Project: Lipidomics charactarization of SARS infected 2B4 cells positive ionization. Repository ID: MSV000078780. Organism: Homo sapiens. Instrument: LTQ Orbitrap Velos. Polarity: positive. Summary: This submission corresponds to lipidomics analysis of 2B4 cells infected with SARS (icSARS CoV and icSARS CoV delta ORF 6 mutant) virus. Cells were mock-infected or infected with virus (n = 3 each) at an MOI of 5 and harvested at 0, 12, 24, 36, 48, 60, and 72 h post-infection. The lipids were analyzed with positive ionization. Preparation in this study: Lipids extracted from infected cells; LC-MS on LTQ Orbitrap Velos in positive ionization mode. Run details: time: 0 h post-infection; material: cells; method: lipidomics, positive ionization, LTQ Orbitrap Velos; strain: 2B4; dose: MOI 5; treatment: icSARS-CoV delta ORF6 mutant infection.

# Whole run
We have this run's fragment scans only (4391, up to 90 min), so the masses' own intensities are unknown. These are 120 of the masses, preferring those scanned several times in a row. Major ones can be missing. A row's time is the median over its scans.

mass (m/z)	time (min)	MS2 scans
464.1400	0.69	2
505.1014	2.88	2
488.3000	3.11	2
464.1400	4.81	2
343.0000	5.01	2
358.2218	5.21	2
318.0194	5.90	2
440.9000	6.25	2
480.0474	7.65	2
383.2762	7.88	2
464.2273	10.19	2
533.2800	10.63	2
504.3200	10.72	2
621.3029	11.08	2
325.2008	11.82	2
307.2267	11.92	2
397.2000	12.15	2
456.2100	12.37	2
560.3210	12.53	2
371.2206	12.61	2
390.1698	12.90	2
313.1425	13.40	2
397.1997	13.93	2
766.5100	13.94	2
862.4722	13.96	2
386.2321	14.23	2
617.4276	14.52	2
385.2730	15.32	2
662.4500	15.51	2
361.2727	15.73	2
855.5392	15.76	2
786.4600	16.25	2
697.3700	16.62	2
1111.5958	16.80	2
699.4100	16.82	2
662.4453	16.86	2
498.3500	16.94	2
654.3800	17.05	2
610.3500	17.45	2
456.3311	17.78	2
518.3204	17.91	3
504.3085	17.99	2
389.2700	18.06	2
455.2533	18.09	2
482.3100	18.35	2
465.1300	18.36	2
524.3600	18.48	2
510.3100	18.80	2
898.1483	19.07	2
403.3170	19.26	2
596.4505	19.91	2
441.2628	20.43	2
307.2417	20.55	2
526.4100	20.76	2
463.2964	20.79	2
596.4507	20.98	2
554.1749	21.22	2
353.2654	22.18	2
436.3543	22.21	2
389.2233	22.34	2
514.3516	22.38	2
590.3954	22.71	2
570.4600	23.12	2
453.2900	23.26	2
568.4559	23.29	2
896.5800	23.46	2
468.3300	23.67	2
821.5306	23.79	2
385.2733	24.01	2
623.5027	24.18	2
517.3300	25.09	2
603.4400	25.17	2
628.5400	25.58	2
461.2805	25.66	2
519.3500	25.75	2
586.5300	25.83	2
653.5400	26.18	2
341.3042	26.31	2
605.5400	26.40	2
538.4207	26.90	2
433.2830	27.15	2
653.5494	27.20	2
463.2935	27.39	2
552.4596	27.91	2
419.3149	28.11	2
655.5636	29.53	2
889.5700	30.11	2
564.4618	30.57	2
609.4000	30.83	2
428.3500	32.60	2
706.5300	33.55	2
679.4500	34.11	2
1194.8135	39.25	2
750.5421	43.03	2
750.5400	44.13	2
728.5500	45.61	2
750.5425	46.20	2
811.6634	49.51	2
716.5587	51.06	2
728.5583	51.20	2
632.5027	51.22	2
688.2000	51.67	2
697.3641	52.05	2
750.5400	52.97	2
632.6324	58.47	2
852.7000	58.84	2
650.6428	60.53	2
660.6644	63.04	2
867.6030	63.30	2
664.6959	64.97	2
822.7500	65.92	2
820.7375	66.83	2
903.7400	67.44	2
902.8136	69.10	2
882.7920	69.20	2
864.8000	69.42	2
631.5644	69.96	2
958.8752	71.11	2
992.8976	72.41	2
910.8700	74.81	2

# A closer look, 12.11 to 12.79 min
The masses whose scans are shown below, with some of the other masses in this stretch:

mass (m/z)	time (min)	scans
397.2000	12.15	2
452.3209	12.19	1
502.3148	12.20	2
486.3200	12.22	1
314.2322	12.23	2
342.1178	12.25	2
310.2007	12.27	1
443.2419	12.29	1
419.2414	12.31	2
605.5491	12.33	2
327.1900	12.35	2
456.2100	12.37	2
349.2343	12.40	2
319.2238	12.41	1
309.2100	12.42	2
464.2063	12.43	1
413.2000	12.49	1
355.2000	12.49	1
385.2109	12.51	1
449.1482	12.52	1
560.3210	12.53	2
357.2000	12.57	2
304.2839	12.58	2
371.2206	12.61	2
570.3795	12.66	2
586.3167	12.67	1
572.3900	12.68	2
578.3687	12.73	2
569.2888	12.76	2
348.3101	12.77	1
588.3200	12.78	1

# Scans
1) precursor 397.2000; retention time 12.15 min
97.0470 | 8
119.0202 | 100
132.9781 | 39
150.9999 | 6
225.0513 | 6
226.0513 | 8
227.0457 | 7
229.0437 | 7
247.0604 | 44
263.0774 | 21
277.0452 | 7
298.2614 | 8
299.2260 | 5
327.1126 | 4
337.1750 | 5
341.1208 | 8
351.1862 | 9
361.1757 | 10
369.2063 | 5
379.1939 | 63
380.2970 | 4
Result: Best ion formula, uncertain: C24H29O5+. Much of the strong signal is not assigned to this ion.

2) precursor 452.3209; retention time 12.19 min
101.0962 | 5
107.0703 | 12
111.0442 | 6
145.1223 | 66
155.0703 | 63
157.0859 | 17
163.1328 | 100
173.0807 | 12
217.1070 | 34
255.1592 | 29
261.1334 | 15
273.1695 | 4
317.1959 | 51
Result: Likely Bis[2-(2-butoxyethoxy)ethyl] hexandioate, CCCCOCCOCCOC(=O)CCCCC(=O)OCCOCCOCCCC (C22H42O8, [M+NH4]+). Estimated probability 0.72.
Assigned peaks: 101.0962: C6H13O+; 107.0703: C4H11O3+; 111.0442: C6H7O2+; 145.1223: C8H17O2+; 155.0703: C8H11O3+; 157.0859: C8H13O3+; 163.1328: C8H19O3+; 173.0807: C8H13O4+; 217.1070: C10H17O5+
Possible structures for C22H42O8 [M+NH4]+ (probability): 0.72 Bis[2-(2-butoxyethoxy)ethyl] hexandioate, CCCCOCCOCCOC(=O)CCCCC(=O)OCCOCCOCCCC; 0.07 bis[2-[2-(2-methylpropoxy)ethoxy]ethyl] hexanedioate, CC(C)COCCOCCOC(=O)CCCCC(=O)OCCOCCOCC(C)C; 0.03 bis[2-(2-butoxyethoxy)ethyl] 3-methylpentanedioate, CCCCOCCOCCOC(=O)CC(C)CC(=O)OCCOCCOCCCC; 0.18 other

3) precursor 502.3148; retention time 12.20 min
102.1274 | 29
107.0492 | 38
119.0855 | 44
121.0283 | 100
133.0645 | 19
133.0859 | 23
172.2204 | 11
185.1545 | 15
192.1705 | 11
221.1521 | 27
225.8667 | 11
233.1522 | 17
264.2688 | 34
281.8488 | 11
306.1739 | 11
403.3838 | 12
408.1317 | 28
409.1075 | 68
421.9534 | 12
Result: Best ion formula, uncertain: C29H44NO6+. This scan alone may not settle the call. Estimated probability 0.77.
Assigned peaks: 102.1274: C6H16N+; 107.0492: C7H7O+; 119.0855: C9H11+; 121.0283: C7H5O2+; 133.0645: C9H9O+; 233.1522: C15H21O2+; 264.2688: C18H34N+

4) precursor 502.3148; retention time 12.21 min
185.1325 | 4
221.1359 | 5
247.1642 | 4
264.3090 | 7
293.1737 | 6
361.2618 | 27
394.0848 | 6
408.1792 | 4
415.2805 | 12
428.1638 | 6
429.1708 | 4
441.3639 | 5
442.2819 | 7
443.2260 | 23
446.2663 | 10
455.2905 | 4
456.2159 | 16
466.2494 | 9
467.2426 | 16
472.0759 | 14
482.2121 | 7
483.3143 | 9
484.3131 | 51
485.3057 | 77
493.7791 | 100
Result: Best ion formula, uncertain: C29H44NO6+. This scan alone may not settle the call. Much of the strong signal is not assigned to this ion.

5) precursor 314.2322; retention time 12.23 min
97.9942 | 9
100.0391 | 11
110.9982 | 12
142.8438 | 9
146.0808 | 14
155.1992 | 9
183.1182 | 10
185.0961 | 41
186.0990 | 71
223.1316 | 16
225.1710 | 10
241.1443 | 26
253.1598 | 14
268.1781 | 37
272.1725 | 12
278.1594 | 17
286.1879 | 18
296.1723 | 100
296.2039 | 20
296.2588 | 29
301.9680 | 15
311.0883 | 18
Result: Fragments with one fitting formula: 146.0808 C6H12NO3+, 100.0391 C4H6NO2+.

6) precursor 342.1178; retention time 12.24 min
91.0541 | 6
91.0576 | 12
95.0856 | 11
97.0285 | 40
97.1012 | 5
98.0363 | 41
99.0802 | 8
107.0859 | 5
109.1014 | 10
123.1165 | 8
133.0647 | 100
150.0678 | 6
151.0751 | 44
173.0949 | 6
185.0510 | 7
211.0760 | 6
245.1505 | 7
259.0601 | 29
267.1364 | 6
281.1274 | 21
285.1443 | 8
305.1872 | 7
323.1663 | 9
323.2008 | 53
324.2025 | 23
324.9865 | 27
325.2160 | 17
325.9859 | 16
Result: Fragments with one fitting formula: 123.1165 C9H15+, 109.1014 C8H13+, 107.0859 C8H11+, 97.1012 C7H13+, 97.0285 C5H5O2+, 95.0856 C7H11+, 91.0541 C7H7+.

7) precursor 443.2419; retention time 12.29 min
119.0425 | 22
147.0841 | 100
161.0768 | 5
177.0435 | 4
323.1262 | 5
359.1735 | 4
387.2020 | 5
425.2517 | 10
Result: Best ion formula, uncertain: C26H35O6+. Much of the strong signal is not assigned to this ion.

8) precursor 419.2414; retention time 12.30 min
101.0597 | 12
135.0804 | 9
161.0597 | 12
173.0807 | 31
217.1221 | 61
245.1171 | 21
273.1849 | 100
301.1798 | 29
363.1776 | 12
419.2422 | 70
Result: Losses from the precursor: C6H10O4 to 273.1849. Candidate ion formulas, none certain: C24H35O6+ 0.67. Assuming C24H35O6+: assigned ions: 301.1798 C19H25O3+, 273.1849 C18H25O2+, 245.1171 C15H17O3+, 217.1221 C14H17O2+, 173.0807 C8H13O4+, 161.0597 C10H9O2+, 135.0804 C9H11O+, 101.0597 C5H9O2+.

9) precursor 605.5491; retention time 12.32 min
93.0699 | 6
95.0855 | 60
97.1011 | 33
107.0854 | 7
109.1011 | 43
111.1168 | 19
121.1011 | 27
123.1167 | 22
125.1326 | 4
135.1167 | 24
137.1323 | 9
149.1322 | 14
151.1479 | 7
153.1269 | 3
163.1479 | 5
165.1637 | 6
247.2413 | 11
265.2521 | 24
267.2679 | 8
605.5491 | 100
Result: Ion C39H73O4+, likely [M+H-H2O]+ of C39H74O5; structure open. Estimated probability 0.95. Class: Glycerolipids.
Assigned peaks: 93.0699: C7H9+; 95.0855: C7H11+; 97.1011: C7H13+; 107.0854: C8H11+; 109.1011: C8H13+; 111.1168: C8H15+; 121.1011: C9H13+; 123.1167: C9H15+; 125.1326: C9H17+; 135.1167: C10H15+; 137.1323: C10H17+; 149.1322: C11H17+; 151.1479: C11H19+; 153.1269: C10H17O+; 163.1479: C12H19+; 165.1637: C12H21+; 247.2413: C18H31+; 265.2521: C18H33O+; 267.2679: C18H35O+; 605.5491: C39H73O4+ precursor

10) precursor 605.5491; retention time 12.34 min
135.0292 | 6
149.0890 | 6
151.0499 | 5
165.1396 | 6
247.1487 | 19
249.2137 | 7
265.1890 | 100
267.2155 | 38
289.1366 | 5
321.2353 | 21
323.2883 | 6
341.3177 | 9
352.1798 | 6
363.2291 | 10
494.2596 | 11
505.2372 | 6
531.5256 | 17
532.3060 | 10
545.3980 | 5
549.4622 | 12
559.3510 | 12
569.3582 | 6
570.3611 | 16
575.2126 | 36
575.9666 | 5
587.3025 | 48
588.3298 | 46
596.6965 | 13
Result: Ion formula C39H73O4+; adduct and structure open. This scan alone may not settle the call. Much of the strong signal is not assigned to this ion.

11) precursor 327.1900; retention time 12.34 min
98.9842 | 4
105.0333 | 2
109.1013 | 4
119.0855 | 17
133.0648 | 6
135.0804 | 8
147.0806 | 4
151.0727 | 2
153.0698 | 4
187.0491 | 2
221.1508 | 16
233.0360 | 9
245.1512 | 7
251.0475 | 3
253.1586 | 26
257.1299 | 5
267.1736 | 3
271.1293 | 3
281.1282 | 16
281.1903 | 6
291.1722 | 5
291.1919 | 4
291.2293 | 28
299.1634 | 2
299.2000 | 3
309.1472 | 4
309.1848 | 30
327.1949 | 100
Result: Fragments with one fitting formula: 135.0804 C9H11O+, 119.0855 C9H11+, 109.1013 C8H13+.

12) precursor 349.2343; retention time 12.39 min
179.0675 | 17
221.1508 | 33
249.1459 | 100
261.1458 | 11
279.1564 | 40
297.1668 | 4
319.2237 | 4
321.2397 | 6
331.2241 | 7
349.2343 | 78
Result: Candidate ion formulas, none certain: C19H34NaO4+ 0.29.

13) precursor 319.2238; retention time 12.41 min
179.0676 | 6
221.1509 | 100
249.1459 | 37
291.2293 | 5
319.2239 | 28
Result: Ion C18H32NaO3+, likely [M+Na]+ of C18H32O3; structure open. This scan alone may not settle the call. Estimated probability 0.77.
Assigned peaks: 179.0676: C8H12NaO3+; 221.1509: C12H22NaO2+ loss of C6H10O; 249.1459: C13H22NaO3+ loss of C5H10; 291.2293: C17H32NaO2+ loss of CO; 319.2239: C18H32NaO3+ precursor

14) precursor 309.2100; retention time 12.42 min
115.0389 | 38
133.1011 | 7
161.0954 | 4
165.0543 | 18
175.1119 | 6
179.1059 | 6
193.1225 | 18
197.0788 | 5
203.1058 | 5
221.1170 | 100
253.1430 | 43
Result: Fragments with one fitting formula: 133.1011 C10H13+.

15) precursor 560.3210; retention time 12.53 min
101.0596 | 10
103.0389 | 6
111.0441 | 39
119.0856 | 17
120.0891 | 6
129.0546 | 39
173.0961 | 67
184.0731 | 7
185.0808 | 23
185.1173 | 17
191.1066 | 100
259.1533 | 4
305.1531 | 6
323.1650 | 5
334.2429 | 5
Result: Ion C31H46NO8+, likely [M+NH4]+ of C31H42O8; structure open. Estimated probability 0.72. Class: Benzene and substituted derivatives.
Assigned peaks: 101.0596: C5H9O2+; 103.0389: C4H7O3+; 111.0441: C6H7O2+; 119.0856: C9H11+; 129.0546: C6H9O3+; 173.0961: C12H13O+; 185.0808: C9H13O4+; 185.1173: C10H17O3+; 191.1066: C12H15O2+; 259.1533: C13H23O5+; 305.1531: C21H21O2+; 323.1650: C21H23O3+

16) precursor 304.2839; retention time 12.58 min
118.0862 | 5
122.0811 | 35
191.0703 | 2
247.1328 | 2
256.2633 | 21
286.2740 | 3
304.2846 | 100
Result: Tentatively N,N-bis(2-hydroxyethyl)tridecan-1-amine oxide, CCCCCCCCCCCCC[N+]([O-])(CCO)CCO or a related isomer (C17H37NO3, [M+H]+). Estimated probability 0.52. Class: Organonitrogen compounds.
Assigned peaks: 118.0862: C5H12NO2+; 122.0811: C4H12NO3+; 256.2633: C16H34NO+ loss of CH4O2; 286.2740: C17H36NO2+ loss of H2O; 304.2846: C17H38NO3+ precursor
Possible structures for C17H37NO3 [M+H]+ (probability): 0.38 N,N-bis(2-hydroxyethyl)tridecan-1-amine oxide, CCCCCCCCCCCCC[N+]([O-])(CCO)CCO; 0.62 other

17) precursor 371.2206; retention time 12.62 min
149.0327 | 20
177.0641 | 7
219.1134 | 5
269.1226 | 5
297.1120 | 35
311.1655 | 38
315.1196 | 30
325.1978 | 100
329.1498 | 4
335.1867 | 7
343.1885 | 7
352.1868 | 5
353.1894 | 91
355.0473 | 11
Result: Best ion formula, uncertain: C23H31O4+. This scan alone may not settle the call. Much of the strong signal is not assigned to this ion.

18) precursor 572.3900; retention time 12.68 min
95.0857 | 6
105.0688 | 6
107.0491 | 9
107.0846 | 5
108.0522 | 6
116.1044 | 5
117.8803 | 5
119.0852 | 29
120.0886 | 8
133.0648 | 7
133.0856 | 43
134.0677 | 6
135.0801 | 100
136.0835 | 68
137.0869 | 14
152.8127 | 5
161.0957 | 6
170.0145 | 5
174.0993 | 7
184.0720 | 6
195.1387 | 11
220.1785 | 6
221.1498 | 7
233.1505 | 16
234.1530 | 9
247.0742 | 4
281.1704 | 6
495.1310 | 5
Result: Fragments with one fitting formula: 119.0852 C9H11+, 107.0491 C7H7O+, 95.0857 C7H11+. Candidate ion formulas, none certain: C29H54N3O8+ 0.19.

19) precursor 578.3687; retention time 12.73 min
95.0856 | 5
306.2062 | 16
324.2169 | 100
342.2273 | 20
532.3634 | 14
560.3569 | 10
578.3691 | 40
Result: Level 4: C32H52NO8+.
Assigned peaks: 95.0856: C7H11+; 306.2062: C18H28NO3+; 324.2169: C18H30NO4+; 342.2273: C18H32NO5+; 532.3634: C31H50NO6+ loss of CH2O2; 560.3569: C32H50NO7+ loss of H2O; 578.3691: C32H52NO8+ precursor

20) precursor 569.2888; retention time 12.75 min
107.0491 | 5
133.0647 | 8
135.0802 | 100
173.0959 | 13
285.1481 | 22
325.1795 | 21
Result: Tentatively CC(C)(c1ccc(O)cc1)c1ccc(OCC(O)COc2ccc(C(C)(C)c3ccc(OCC4CO4)cc3)cc2)cc1 or a related isomer (C36H40O6, [M+H]+). Estimated probability 0.51. Class: Benzene and substituted derivatives.
Assigned peaks: 107.0491: C7H7O+; 133.0647: C9H9O+; 135.0802: C9H11O+; 173.0959: C12H13O+; 285.1481: C18H21O3+; 325.1795: C21H25O3+

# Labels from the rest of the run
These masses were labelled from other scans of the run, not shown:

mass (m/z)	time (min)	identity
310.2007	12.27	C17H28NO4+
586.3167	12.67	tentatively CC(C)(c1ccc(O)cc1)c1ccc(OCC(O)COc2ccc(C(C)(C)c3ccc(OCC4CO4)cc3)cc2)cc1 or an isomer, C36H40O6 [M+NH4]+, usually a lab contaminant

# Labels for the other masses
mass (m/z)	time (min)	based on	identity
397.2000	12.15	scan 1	tentatively C24H29O5+ (the spectrum may be mixed)
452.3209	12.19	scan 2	likely Bis[2-(2-butoxyethoxy)ethyl] hexandioate, C22H42O8 [M+NH4]+, usually a lab contaminant
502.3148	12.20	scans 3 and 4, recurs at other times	tentatively C29H44NO6+ (perhaps background, or a peak's tail)
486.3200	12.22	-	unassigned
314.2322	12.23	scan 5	unassigned
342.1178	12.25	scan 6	unassigned
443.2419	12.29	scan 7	tentatively C26H35O6+ (the spectrum may be mixed)
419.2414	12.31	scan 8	unassigned
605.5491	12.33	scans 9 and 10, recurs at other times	probably C39H74O5 [M+H-H2O]+ (perhaps background, or a peak's tail)
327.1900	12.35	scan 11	unassigned
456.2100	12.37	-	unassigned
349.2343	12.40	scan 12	unassigned
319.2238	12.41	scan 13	probably C18H32O3 [M+Na]+
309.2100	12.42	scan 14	unassigned
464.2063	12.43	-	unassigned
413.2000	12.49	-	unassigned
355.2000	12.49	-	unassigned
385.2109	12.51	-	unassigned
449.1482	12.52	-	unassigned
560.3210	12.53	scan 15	probably C31H42O8 [M+NH4]+
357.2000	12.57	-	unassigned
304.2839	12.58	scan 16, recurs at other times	tentatively N,N-bis(2-hydroxyethyl)tridecan-1-amine oxide or an isomer, C17H37NO3 [M+H]+, usually a lab contaminant (perhaps background, or a peak's tail)
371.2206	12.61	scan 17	tentatively C23H31O4+ (the spectrum may be mixed)
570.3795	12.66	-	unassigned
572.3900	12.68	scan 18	unassigned
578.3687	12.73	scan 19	C32H52NO8+
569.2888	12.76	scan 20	tentatively CC(C)(c1ccc(O)cc1)c1ccc(OCC(O)COc2ccc(C(C)(C)c3ccc(OCC4CO4)cc3)cc2)cc1 or an isomer, C36H40O6 [M+H]+, usually a lab contaminant
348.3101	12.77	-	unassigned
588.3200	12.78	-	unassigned